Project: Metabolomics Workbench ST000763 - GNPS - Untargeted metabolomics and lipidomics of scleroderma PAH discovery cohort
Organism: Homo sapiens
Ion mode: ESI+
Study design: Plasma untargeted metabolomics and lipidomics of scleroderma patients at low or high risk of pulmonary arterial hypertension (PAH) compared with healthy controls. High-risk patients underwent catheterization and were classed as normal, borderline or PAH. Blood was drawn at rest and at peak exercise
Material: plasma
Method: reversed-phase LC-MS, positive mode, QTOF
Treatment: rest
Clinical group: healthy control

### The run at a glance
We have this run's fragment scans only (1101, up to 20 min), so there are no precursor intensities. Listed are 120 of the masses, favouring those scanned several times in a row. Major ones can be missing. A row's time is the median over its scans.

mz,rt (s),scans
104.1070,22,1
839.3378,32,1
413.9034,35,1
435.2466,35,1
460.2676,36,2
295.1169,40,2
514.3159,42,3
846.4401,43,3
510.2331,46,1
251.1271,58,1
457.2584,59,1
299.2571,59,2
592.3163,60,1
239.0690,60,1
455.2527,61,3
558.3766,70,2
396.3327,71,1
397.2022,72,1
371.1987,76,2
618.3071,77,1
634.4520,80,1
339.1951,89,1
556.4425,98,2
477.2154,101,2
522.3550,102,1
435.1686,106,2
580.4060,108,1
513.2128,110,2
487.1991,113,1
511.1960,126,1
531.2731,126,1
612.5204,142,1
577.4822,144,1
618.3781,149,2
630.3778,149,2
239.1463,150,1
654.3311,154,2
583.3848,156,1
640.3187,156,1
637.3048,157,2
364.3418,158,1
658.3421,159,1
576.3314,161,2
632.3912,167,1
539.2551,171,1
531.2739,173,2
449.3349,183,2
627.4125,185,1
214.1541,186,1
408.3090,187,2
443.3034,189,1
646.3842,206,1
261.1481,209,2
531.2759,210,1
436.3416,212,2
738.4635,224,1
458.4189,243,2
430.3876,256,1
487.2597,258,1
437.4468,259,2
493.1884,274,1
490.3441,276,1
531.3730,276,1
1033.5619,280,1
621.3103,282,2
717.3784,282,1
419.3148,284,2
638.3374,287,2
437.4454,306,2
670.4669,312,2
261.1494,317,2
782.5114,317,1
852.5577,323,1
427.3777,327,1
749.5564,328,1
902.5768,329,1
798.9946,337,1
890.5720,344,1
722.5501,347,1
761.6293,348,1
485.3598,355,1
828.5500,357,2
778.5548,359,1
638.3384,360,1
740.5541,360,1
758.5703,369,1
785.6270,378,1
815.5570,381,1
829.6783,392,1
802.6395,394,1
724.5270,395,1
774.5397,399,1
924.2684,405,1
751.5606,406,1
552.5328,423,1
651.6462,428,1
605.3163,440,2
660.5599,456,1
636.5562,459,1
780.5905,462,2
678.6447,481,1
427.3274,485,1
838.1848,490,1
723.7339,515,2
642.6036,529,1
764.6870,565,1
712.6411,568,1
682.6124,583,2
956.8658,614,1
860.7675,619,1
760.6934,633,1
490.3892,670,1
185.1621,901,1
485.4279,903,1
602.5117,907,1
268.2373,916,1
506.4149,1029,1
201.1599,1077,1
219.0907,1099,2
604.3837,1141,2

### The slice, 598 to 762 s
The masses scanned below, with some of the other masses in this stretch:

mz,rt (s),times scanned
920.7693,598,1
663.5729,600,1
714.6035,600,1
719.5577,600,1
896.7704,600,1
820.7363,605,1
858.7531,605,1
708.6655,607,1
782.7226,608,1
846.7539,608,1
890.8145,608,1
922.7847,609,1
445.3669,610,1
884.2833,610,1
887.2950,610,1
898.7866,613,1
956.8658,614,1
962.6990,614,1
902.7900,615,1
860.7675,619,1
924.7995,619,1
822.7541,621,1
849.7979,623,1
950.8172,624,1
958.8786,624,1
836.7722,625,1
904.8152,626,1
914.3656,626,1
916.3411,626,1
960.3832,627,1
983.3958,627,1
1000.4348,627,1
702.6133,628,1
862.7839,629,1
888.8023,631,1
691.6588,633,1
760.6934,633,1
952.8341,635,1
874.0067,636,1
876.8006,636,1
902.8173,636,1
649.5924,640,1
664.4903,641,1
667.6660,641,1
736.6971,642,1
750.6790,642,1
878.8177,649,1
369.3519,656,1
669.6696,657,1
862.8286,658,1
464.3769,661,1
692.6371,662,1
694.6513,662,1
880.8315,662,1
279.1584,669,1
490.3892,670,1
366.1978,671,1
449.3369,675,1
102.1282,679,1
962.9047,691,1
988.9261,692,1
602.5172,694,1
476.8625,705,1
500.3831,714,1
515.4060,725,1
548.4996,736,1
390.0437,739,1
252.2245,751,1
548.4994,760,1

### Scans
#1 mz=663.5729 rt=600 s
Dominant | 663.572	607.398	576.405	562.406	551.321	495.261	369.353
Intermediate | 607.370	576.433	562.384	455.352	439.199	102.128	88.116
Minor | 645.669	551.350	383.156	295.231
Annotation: Tentative composition C45H75O3+. Another ion of the same compound would help confirm this.

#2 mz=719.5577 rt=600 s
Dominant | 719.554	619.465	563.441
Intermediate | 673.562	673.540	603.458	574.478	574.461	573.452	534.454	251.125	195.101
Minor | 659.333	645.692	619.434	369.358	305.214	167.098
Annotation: Ranked ion formulas (unconfirmed): C42H75N2O7+ 0.09. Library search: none.

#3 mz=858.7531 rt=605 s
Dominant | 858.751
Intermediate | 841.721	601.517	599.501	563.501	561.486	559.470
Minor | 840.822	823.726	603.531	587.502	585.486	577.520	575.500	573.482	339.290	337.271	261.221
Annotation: Composition C54H100NO6+; not identified further. Confidence 1.00. Likely class: Glycerolipids.
Annotated peaks:
  339.290 C21H39O3+
  559.470 C36H63O4+
  561.486 C36H65O4+
  563.501 C36H67O4+
  575.500 C37H67O4+
  577.520 C37H69O4+
  585.486 C38H65O4+
  587.502 C38H67O4+
  599.501 C39H67O4+
  601.517 C39H69O4+
  858.751 C54H100NO6+ (precursor)

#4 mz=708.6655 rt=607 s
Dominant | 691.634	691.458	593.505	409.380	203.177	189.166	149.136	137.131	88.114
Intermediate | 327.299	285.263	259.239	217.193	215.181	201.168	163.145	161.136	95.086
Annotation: Tentatively CCCCCCCCCC=CC=CCCCCCC(=O)OC1CCC2(C)C(=CCC3C2CCC2(C)C(C(C)CCC(CC)C(C)C)CCC32)C1 or a related isomer (C48H82O2, [M+NH4]+).

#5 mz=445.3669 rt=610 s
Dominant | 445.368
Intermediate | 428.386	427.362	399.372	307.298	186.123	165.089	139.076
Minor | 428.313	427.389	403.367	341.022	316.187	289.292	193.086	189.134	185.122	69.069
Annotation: Tentative composition C29H49O3+.

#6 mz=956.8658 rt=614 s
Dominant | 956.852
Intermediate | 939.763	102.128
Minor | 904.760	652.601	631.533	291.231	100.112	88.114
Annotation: Tentative composition C61H114NO6+. This scan alone may not settle the call. Confidence 0.89.
Annotated peaks:
  291.231 C19H31O2+
  631.533 C40H71O5+
  652.601 C44H78NO2+

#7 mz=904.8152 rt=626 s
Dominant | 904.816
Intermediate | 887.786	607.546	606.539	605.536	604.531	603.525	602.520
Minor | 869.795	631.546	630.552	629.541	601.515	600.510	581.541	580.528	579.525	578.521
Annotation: Formula only (level 4): ion C60H106NO4+; adduct uncertain.
Annotated peaks:
  580.528 C36H70NO4+
  601.515 C39H69O4+
  603.525 C38H69NO4+•
  604.531 C38H70NO4+
  605.536 C38H71NO4+•
  606.539 C42H70O2+•
  607.546 C42H71O2+
  631.546 C44H71O2+
  887.786 C60H103O4+ loss of NH3
  904.816 C60H106NO4+ (precursor)

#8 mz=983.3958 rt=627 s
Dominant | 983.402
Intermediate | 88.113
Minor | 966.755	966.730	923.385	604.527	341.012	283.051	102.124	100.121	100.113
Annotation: Low-mass fragments fit 100.113 C6H14N+, 88.113 C5H14N+. No confident formula. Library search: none.

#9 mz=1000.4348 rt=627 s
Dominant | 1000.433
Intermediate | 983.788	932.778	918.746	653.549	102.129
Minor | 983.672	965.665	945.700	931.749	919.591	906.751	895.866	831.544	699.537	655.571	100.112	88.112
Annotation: Low-mass fragments fit 102.129 C6H16N+, 100.112 C6H14N+, 88.112 C5H14N+. No confident formula. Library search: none.

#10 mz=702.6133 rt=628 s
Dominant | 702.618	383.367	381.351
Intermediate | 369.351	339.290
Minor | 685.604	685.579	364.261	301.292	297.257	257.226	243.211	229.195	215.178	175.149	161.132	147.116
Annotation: Tentatively SE 28:1/20:5, CCC=CCC=CCC=CCC=CCC=CCCCC(=O)OC1CCC2(C)C(=CCC3C2CCC2(C)C(C(C)CCC(C)C(C)C)CCC32)C1 or a related isomer (C48H76O2, [M+NH4]+). Confidence 0.55. Likely class: Steroids and steroid derivatives.
Annotated peaks:
  161.132 C12H17+
  369.351 C27H45+
  381.351 C28H45+
  383.367 C28H47+
  702.618 C48H80NO2+ (precursor)

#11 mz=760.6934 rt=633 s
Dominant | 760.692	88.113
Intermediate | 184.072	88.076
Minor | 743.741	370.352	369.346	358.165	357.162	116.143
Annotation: Low-mass fragments fit 88.113 C5H14N+, 88.076 C4H10NO+. No confident formula. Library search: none.

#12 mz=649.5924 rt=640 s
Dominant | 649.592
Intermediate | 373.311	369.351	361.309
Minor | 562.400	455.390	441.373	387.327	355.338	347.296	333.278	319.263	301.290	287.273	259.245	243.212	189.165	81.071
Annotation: A weak lead: CE 18:2, C45H76O2, [M+H]+. Confidence 0.57.
Annotated peaks:
  243.212 C18H27+
  287.273 C21H35+
  301.290 C22H37+
  333.278 C22H37O2+
  347.296 C23H39O2+
  361.309 C24H41O2+
  369.351 C27H45+
  373.311 C25H41O2+
  387.327 C26H43O2+
  441.373 C30H49O2+
  455.390 C31H51O2+ loss of C14H26
  649.592 C45H77O2+ (precursor)

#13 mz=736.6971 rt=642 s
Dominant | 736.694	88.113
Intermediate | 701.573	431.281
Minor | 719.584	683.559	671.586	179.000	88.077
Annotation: Composition C50H90NO2+; not identified further. This scan alone may not settle the call.

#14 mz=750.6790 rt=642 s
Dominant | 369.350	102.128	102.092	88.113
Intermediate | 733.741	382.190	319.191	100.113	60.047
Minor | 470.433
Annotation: Low-mass fragments fit 102.128 C6H16N+, 100.113 C6H14N+, 88.113 C5H14N+. Ranked ion formulas (unconfirmed): C50H88NO3+ 0.44. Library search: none.

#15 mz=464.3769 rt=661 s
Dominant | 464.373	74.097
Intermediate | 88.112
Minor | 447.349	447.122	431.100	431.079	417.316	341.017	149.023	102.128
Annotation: Tentative composition C28H50NO4+. Confidence 0.76. Likely class: Steroids and steroid derivatives.
Annotated peaks:
  74.097 C4H12N+
  88.112 C5H14N+
  447.349 C28H47O4+ loss of NH3
  464.373 C28H50NO4+ (precursor)

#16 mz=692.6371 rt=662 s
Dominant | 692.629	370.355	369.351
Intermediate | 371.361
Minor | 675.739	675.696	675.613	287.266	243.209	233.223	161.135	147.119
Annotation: Lipid: CE 20:3 (C47H78O2, [M+NH4]+). The chain is known only by its carbons and double bonds.
Annotated peaks:
  243.209 C18H27+
  369.351 C27H45+
  692.629 C47H82NO2+ (precursor)

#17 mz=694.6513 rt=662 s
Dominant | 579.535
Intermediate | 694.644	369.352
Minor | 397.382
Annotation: Tentative composition C47H84NO2+. Confidence 0.78. Likely class: Steroids and steroid derivatives.
Annotated peaks:
  369.352 C27H45+
  579.535 C40H69NO+•
  694.644 C47H84NO2+ (precursor)

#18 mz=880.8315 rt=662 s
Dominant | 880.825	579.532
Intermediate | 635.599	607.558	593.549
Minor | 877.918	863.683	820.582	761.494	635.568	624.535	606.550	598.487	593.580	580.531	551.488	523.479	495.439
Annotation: Level 4: C55H110NO6+.
Annotated peaks:
  495.439 C31H59O4+
  579.532 C37H71O4+
  580.531 C36H70NO4+
  593.549 C38H73O4+
  635.599 C41H79O4+
  880.825 C55H110NO6+ (precursor)

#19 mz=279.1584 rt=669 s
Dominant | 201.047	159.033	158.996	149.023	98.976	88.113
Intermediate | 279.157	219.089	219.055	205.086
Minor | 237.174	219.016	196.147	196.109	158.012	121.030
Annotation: Reads as calcium adduct ion (CaC10H27N2O4+). Confidence 0.73.

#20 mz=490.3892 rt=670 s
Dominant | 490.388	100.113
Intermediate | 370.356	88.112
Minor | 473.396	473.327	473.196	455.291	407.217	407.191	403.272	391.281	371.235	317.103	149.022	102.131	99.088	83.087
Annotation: C30H52NO4+; most likely C30H51NO4 as [M+H]+. No structure assigned. This scan alone may not settle the call. Confidence 0.79.
Annotated peaks:
  83.087 C6H11+
  88.112 C5H14N+
  100.113 C6H14N+
  490.388 C30H52NO4+ (precursor)

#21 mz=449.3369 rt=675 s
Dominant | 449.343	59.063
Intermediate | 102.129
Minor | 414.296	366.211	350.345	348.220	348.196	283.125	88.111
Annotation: Low-mass fragments fit 102.129 C6H16N+, 88.111 C5H14N+. No confident formula. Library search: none.

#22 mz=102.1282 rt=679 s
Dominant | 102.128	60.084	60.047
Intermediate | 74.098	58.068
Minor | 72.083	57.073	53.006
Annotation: Tentative composition C6H16N+. Some main peaks are unassigned, so the spectrum may be mixed.

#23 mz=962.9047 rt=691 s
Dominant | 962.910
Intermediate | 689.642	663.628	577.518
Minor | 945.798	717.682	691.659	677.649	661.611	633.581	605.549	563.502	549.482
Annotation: Tentative composition C61H120NO6+.
Annotated peaks:
  577.518 C37H69O4+
  605.549 C39H73O4+
  661.611 C43H81O4+
  663.628 C43H83O4+
  677.649 C44H85O4+
  689.642 C45H85O4+
  691.659 C45H87O4+
  962.910 C61H120NO6+ (precursor)

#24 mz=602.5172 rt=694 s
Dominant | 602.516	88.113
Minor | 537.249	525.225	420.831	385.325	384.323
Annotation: Low-mass fragments fit 88.113 C5H14N+. Ranked ion formulas (unconfirmed): C38H68NO4+ 0.10. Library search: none.

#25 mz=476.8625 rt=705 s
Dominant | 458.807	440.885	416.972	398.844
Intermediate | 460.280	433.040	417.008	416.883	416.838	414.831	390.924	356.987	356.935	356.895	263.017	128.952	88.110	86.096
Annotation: Losses from the precursor: HCl to 440.885. Low-mass fragments fit 86.096 C5H12N+. No confident formula. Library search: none.

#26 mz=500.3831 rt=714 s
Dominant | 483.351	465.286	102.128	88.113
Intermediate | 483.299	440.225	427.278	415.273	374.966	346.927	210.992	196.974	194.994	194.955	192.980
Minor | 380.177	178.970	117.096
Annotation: Low-mass fragments fit 102.128 C6H16N+, 88.113 C5H14N+. No confident formula. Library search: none.

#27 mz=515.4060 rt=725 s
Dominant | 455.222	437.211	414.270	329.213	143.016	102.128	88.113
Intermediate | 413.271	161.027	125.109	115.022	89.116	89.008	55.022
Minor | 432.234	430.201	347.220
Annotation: Low-mass fragments fit 125.109 C7H13N2+, 102.128 C6H16N+, 88.113 C5H14N+. No confident formula. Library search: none.

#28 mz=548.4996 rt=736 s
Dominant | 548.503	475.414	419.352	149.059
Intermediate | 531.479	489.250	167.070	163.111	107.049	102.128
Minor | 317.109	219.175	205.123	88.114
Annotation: [M+NH4]+ of C35H62O3; probably Irganox 1076, CCCCCCCCCCCCCCCCCCOC(=O)CCc1cc(C(C)(C)C)c(O)c(C(C)(C)C)c1 or a near isomer. Confidence 0.87. Likely class: Fatty Acyls.
Candidates for C35H62O3 [M+NH4]+, with the chance of each:
  Irganox 1076, CCCCCCCCCCCCCCCCCCOC(=O)CCc1cc(C(C)(C)C)c(O)c(C(C)(C)C)c1 (0.43)
  octadecyl 3-(2,3-ditert-butyl-4-hydroxyphenyl)propanoate, CCCCCCCCCCCCCCCCCCOC(=O)CCc1ccc(O)c(C(C)(C)C)c1C(C)(C)C (0.03)
  other (0.54)
Annotated peaks:
  107.049 C7H7O+
  149.059 C9H9O2+
  163.111 C11H15O+
  167.070 C9H11O3+
  419.352 C27H47O3+ loss of C8H19N
  475.414 C31H55O3+ loss of C4H11N
  531.479 C35H63O3+ loss of NH3
  548.503 C35H66NO3+ (precursor)

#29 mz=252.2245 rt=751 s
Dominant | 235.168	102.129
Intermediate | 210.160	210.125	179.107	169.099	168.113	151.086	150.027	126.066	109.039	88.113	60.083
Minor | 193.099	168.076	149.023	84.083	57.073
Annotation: No confident formula. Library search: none.

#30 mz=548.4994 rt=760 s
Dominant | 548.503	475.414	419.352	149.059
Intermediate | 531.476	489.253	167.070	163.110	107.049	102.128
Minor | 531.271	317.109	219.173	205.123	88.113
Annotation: [M+NH4]+ of C35H62O3; probably Irganox 1076, CCCCCCCCCCCCCCCCCCOC(=O)CCc1cc(C(C)(C)C)c(O)c(C(C)(C)C)c1 or a near isomer. Confidence 0.87. Likely class: Fatty Acyls.
Candidates for C35H62O3 [M+NH4]+, with the chance of each:
  Irganox 1076, CCCCCCCCCCCCCCCCCCOC(=O)CCc1cc(C(C)(C)C)c(O)c(C(C)(C)C)c1 (0.43)
  octadecyl 3-(2,3-ditert-butyl-4-hydroxyphenyl)propanoate, CCCCCCCCCCCCCCCCCCOC(=O)CCc1ccc(O)c(C(C)(C)C)c1C(C)(C)C (0.03)
  other (0.54)
Annotated peaks:
  107.049 C7H7O+
  149.059 C9H9O2+
  167.070 C9H11O3+
  419.352 C27H47O3+ loss of C8H19N
  475.414 C31H55O3+ loss of C4H11N
  531.476 C35H63O3+ loss of NH3
  548.503 C35H66NO3+ (precursor)

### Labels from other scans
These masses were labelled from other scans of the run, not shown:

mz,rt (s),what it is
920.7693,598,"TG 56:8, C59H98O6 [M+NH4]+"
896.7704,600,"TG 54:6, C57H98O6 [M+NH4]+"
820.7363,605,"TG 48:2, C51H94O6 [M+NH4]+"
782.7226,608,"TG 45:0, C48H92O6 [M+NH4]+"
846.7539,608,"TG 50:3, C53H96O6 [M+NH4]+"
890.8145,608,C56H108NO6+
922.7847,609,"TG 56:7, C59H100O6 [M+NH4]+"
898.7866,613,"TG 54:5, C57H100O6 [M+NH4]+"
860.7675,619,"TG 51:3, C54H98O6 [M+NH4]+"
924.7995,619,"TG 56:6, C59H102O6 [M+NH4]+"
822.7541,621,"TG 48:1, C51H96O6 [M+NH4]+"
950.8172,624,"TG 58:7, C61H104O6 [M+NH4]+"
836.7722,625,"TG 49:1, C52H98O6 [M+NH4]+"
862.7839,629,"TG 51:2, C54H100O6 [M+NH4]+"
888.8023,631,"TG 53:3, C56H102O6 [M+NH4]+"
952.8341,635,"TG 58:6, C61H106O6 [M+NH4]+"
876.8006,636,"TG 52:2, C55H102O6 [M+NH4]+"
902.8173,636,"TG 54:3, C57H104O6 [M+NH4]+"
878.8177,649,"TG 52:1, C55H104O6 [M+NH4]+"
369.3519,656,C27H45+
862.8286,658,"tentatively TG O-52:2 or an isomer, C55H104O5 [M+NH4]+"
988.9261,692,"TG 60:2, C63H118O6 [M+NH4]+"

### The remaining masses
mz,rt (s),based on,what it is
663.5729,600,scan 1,tentatively C45H75O3+
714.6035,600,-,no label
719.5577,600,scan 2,no label
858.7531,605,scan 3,C54H100NO6+
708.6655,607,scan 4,"tentatively CCCCCCCCCC=CC=CCCCCCC(=O)OC1CCC2(C)C(=CCC3C2CCC2(C)C(C(C)CCC(CC)C(C)C)CCC32)C1 or an isomer, C48H82O2 [M+NH4]+"
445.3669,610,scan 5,tentatively C29H49O3+
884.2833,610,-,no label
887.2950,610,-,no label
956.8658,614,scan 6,tentatively C61H114NO6+
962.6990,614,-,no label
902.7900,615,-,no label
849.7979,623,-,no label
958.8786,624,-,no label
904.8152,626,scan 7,C60H106NO4+
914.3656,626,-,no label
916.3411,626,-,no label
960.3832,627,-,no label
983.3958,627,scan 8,no label
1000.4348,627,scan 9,no label
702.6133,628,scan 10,"tentatively SE 28:1/20:5 or an isomer, C48H76O2 [M+NH4]+"
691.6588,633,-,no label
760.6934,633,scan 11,no label
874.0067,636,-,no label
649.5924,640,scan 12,"tentatively CE 18:2, C45H76O2 [M+H]+"
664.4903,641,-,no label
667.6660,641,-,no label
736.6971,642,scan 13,probably C50H90NO2+
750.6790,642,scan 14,no label
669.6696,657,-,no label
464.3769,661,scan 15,tentatively C28H50NO4+
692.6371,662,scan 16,"CE 20:3, C47H78O2 [M+NH4]+"
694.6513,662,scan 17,tentatively C47H84NO2+
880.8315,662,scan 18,C55H110NO6+
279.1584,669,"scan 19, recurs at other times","probably a calcium adduct ion (perhaps background, or a peak's tail)"
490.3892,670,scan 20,probably C30H51NO4 [M+H]+
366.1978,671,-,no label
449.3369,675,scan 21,no label
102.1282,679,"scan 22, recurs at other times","tentatively C6H16N+ (the spectrum may be mixed) (perhaps background, or a peak's tail)"
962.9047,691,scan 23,tentatively C61H120NO6+
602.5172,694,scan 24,no label
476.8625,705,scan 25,no label
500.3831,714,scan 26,no label
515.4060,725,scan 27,no label
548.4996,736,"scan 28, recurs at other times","likely Irganox 1076 or an isomer, C35H62O3 [M+NH4]+, usually a lab contaminant (perhaps background, or a peak's tail)"
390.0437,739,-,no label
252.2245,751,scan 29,no label
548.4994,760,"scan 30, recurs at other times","likely Irganox 1076 or an isomer, C35H62O3 [M+NH4]+, usually a lab contaminant (perhaps background, or a peak's tail)"